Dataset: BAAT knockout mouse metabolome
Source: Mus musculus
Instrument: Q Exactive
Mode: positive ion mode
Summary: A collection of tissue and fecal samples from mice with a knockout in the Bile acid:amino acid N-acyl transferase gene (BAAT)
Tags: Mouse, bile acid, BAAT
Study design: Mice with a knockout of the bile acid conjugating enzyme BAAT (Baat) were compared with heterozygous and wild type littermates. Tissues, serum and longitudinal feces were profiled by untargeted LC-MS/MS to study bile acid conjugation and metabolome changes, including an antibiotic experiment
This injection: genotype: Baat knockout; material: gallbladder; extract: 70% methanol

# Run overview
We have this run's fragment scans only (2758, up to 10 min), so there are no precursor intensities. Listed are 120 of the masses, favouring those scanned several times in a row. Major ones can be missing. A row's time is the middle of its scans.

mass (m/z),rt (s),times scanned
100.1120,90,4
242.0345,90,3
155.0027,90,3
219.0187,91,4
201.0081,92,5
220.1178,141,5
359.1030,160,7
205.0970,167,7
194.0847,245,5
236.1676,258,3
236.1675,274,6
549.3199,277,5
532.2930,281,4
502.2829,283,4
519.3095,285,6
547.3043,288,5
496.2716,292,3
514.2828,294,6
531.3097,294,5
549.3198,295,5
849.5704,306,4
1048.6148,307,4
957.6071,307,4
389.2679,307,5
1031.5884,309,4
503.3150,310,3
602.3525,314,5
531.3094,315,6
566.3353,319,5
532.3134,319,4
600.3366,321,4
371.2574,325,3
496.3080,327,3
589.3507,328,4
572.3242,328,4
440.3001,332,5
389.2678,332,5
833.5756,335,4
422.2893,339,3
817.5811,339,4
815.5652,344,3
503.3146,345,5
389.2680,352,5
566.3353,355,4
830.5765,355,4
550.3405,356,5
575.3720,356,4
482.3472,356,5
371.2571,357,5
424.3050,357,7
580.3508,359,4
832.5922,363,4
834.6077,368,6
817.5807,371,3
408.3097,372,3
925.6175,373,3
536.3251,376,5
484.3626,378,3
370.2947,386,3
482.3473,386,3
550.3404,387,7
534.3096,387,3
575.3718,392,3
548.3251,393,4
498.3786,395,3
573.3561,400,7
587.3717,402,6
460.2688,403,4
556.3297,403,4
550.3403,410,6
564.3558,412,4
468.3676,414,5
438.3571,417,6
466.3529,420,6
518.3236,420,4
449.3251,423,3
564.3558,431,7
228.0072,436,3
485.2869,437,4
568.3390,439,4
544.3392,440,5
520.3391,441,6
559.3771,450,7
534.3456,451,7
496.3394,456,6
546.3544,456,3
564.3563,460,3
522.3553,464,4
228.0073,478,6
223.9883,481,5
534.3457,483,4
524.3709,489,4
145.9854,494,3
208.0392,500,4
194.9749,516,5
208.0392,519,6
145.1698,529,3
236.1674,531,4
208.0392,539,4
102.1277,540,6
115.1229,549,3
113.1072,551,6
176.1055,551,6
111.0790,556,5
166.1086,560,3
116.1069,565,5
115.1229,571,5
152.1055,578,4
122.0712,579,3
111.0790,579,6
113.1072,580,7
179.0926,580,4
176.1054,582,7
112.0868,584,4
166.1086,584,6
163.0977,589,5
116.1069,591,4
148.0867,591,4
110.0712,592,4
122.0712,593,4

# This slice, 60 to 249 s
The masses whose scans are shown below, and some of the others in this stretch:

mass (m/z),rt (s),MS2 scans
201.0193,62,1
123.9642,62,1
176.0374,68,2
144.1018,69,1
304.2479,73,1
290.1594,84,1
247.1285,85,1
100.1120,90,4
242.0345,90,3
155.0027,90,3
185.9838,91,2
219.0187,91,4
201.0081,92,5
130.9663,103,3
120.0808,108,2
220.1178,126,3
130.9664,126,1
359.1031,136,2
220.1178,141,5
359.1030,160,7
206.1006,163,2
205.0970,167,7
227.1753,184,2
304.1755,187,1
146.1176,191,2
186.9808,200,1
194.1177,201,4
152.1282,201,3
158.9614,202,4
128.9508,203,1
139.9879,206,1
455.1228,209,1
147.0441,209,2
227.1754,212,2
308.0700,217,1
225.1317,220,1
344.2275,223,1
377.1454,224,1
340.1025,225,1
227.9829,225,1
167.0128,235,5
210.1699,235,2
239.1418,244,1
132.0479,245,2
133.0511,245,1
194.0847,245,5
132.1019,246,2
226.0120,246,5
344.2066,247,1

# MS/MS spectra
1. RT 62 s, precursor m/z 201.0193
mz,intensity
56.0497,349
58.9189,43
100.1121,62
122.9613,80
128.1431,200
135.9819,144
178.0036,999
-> Ion formula probably C6H10NaO4S+. Another ion of the same compound would help confirm this. Much of the strong signal is not assigned to this ion.

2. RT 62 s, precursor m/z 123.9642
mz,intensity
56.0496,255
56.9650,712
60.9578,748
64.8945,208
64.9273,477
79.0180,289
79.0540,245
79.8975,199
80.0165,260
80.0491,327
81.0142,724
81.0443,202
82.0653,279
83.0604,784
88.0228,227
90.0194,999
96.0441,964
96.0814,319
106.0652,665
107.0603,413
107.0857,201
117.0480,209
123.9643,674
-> Unassigned.

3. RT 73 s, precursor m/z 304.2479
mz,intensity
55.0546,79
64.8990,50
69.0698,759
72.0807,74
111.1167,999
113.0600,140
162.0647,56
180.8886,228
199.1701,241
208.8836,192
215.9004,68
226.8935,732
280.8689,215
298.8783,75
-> Likely 2,2,4-Trimethyl-1,3-pentadienol diisobutyrate, CC(C)C(=O)OCC(C)(C)C(OC(=O)C(C)C)C(C)C (C16H30O4, [M+NH4]+). Confidence 0.71. Class: Carboxylic acids and derivatives.
Chance of each structure for C16H30O4 [M+NH4]+: 2,2,4-Trimethyl-1,3-pentadienol diisobutyrate, CC(C)C(=O)OCC(C)(C)C(OC(=O)C(C)C)C(C)C 71% | (3-butanoyloxy-2,2,4-trimethylpentyl) butanoate, CCCC(=O)OCC(C)(C)C(OC(=O)CCC)C(C)C 10% | 2,4,4-trimethylpentane-1,3-diyl bis(2-methylpropanoate), CC(C)C(=O)OCC(C)C(OC(=O)C(C)C)C(C)(C)C 5% | something else 14%
Peak assignments: 55.0546 C4H7+ | 69.0698 C5H9+ | 111.1167 C8H15+ | 113.0600 C6H9O2+ | 199.1701 C12H23O2+

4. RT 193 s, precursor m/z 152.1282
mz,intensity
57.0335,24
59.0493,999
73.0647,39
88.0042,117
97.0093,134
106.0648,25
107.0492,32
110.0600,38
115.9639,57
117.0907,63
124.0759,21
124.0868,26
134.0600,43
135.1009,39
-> C6H18NO3+; most likely C6H14O3 as [M+NH4]+. No structure assigned. Confidence 0.88. Class: Organooxygen compounds. A better scan would help confirm this.
Chance of each structure for C6H14O3 [M+NH4]+: poly(propylene glycol) macromolecule, CC(O)COC(C)CO 11% | 1,1'-oxydi-2-propanol, CC(O)COCC(C)O 11% | 2-(1-hydroxypropan-2-yloxy)propan-1-ol, CC(CO)OC(C)CO 4% | something else 74%
Peak assignments: 59.0493 C3H7O+ | 117.0907 C6H13O2+ loss of H2O + NH3

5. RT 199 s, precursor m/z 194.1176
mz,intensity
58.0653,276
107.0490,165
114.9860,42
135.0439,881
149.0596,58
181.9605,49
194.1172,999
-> Tentatively (4-carboxyphenyl)methyl-trimethylazanium, C[N+](C)(C)Cc1ccc(C(=O)O)cc1 (C11H16NO2, [M]+). Confidence 0.57.
Chance of each structure for C11H16NO2 [M]+: (4-carboxyphenyl)methyl-trimethylazanium, C[N+](C)(C)Cc1ccc(C(=O)O)cc1 57% | (3-carboxyphenyl)methyl-trimethylazanium, C[N+](C)(C)Cc1cccc(C(=O)O)c1 6% | something else 37%
Peak assignments: 58.0653 C3H8N+ | 107.0490 C7H7O+ loss of C4H9NO | 135.0439 C8H7O2+ loss of C3H9N | 149.0596 C9H9O2+ loss of C2H7N | 194.1172 C11H16NO2+ precursor

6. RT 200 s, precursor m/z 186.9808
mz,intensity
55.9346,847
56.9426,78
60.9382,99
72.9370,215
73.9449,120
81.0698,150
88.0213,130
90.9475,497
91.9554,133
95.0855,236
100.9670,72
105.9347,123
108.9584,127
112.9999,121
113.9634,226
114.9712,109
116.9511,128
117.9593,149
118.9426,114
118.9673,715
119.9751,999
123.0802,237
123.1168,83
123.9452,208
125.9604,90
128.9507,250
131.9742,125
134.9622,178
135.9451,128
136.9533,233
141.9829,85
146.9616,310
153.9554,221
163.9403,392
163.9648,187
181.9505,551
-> Reads as inorganic or metal-containing ion. Confidence 0.80.

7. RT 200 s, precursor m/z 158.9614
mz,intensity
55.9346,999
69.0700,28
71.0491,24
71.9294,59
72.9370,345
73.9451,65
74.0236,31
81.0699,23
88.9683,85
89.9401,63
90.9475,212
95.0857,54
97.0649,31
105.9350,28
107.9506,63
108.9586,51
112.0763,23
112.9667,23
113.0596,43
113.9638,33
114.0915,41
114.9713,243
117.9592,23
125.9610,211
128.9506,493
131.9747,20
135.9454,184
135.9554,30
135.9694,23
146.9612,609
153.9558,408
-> Reads as salt cluster ion. Confidence 0.80.

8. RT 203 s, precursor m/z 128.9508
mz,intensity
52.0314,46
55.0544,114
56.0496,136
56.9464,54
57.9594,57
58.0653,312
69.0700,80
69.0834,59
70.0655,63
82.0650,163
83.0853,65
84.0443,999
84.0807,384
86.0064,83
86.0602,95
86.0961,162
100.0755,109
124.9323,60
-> No annotation.

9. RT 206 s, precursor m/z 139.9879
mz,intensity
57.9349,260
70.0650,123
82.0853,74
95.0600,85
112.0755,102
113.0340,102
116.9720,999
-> Reads as inorganic or metal-containing ion. A better scan would help confirm this. Confidence 0.78.

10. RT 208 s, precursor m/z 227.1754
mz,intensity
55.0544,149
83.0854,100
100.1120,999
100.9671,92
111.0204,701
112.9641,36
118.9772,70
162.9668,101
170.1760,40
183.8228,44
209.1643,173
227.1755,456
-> Ion formula probably C12H23N2O2+. A better scan would help confirm this. Confidence 0.89.
Chance of each structure for C12H22N2O2 [M+H]+: 1,8-diazacyclotetradecane-2,7-dione, O=C1CCCCC(=O)NCCCCCCN1 16% | NCCCCCCNCc1ccc(CO)o1 (in silico) 4% | N-(6-acetamidohexyl)but-2-enamide, CC=CC(=O)NCCCCCCNC(C)=O 4% | something else 76%
Peak assignments: 55.0544 C4H7+ | 83.0854 C6H11+ | 100.1120 C6H14N+ | 209.1643 C12H21N2O+ loss of H2O | 227.1755 C12H23N2O2+ precursor

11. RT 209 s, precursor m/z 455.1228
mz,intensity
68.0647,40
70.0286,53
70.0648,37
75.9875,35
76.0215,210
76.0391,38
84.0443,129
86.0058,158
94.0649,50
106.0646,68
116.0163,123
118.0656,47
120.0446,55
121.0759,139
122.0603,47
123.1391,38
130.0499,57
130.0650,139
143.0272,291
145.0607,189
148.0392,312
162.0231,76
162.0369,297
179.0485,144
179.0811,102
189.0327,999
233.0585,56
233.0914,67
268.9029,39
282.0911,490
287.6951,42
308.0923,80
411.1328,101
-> Losses from the precursor: CO2 to 411.1328. By mass alone: 145.0607 C5H9N2O3+, 130.0650 C9H8N+, 130.0499 C5H8NO3+, 121.0759 C7H9N2+, 106.0646 C7H8N+, 84.0443 C4H6NO+, 70.0286 C3H4NO+. Candidate ion formulas, none certain: C18H23N4O8S+ 0.33.

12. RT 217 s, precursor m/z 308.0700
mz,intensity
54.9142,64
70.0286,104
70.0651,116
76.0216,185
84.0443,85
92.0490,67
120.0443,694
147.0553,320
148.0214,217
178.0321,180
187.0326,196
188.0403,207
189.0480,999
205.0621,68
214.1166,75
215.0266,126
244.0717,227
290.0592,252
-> Losses from the precursor: H2O to 290.0592. Candidate ion formulas, none certain: C13H14N3O4S+ 0.77. If right, neutral C13H13N3O4S, [M+H]+. If C13H14N3O4S+: fragment formulas: 290.0592 C13H12N3O3S+, 244.0717 C12H10N3O3+, 215.0266 C11H7N2OS+, 189.0480 C10H9N2S+, 187.0326 C10H7N2S+, 178.0321 C9H8NOS+, 148.0214 C8H6NS+, 147.0553 C8H7N2O+, 120.0443 C7H6NO+, 92.0490 C6H6N+, 84.0443 C4H6NO+, 76.0216 C2H6NS+, 70.0651 C4H8N+, 70.0286 C3H4NO+.

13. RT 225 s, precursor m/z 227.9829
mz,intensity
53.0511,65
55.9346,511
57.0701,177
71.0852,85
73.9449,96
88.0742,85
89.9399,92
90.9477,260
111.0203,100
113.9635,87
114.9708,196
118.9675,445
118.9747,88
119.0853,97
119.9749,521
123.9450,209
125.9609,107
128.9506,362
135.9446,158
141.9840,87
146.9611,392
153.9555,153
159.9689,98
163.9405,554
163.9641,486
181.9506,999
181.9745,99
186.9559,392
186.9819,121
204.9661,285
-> Reads as inorganic or metal-containing ion. Confidence 0.80.

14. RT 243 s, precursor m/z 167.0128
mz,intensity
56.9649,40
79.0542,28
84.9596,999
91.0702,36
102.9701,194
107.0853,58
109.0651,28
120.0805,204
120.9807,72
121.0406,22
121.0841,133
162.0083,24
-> Likely calcium adduct ion: CaC5H7N2O2+. Confidence 0.86.

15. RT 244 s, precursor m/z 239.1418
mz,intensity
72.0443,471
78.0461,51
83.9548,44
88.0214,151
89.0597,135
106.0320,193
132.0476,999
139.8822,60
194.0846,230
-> Ion formula probably C15H20NaO+. Another ion of the same compound would help confirm this. Much of the strong signal is not assigned to this ion.

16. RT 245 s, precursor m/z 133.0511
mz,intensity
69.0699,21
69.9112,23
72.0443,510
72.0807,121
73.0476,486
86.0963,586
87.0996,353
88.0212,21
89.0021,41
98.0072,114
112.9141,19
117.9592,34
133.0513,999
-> By mass alone: 72.0807 C4H10N+, 72.0443 C3H6NO+.

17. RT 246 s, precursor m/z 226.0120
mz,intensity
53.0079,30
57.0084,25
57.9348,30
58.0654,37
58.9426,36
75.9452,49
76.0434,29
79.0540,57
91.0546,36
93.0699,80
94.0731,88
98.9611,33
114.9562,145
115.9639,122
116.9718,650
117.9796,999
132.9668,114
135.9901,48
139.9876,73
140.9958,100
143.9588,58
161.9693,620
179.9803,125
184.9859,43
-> Reads as inorganic or metal-containing ion. Confidence 0.80.

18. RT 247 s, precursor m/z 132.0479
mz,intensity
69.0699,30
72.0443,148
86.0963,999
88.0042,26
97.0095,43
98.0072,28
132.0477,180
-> By mass alone: 72.0443 C3H6NO+.

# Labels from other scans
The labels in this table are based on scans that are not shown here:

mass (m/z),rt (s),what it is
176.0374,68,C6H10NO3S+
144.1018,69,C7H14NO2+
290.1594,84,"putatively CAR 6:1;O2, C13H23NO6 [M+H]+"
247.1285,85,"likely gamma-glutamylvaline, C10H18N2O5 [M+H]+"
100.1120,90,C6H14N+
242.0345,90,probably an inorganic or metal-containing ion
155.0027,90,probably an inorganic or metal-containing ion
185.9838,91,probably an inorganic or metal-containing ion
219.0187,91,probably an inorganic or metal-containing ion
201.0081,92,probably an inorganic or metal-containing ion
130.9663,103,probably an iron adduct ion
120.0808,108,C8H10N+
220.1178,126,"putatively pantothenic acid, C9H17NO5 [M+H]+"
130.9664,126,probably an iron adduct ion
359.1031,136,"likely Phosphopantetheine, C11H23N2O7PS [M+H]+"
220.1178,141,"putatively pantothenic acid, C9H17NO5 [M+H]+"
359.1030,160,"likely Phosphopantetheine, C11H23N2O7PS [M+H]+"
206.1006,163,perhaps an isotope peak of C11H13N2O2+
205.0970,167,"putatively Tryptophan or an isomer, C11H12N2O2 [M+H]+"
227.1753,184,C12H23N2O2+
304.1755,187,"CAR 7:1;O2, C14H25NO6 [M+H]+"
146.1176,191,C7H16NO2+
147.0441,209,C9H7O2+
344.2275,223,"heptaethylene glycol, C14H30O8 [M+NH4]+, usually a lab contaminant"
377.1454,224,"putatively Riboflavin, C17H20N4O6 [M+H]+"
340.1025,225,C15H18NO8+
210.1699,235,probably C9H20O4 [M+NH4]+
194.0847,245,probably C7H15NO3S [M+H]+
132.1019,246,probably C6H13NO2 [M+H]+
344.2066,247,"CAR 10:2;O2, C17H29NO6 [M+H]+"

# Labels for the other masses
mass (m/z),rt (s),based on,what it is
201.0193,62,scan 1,tentatively C6H10NaO4S+ (the spectrum may be mixed)
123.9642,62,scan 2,unknown
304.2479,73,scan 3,"likely 2,2,4-Trimethyl-1,3-pentadienol diisobutyrate, C16H30O4 [M+NH4]+, usually a lab contaminant"
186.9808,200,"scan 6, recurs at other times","probably an inorganic or metal-containing ion (perhaps background, or a peak's tail)"
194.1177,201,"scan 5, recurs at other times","tentatively (4-carboxyphenyl)methyl-trimethylazanium, C11H16NO2 [M]+, usually a lab contaminant (perhaps background, or a peak's tail)"
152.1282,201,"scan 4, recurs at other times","probably C6H14O3 [M+NH4]+ (perhaps background, or a peak's tail)"
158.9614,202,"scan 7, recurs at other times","probably a salt cluster ion (perhaps background, or a peak's tail)"
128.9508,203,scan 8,unknown
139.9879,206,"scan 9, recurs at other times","probably an inorganic or metal-containing ion (perhaps background, or a peak's tail)"
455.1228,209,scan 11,unknown
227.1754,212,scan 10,tentatively C12H23N2O2+
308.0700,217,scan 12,unknown
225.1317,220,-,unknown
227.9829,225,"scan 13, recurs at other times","probably an inorganic or metal-containing ion (perhaps background, or a peak's tail)"
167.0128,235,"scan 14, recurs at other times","probably a calcium adduct ion (perhaps background, or a peak's tail)"
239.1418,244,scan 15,tentatively C15H20NaO+ (the spectrum may be mixed)
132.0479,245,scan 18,unknown
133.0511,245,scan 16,unknown
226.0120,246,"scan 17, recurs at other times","probably an inorganic or metal-containing ion (perhaps background, or a peak's tail)"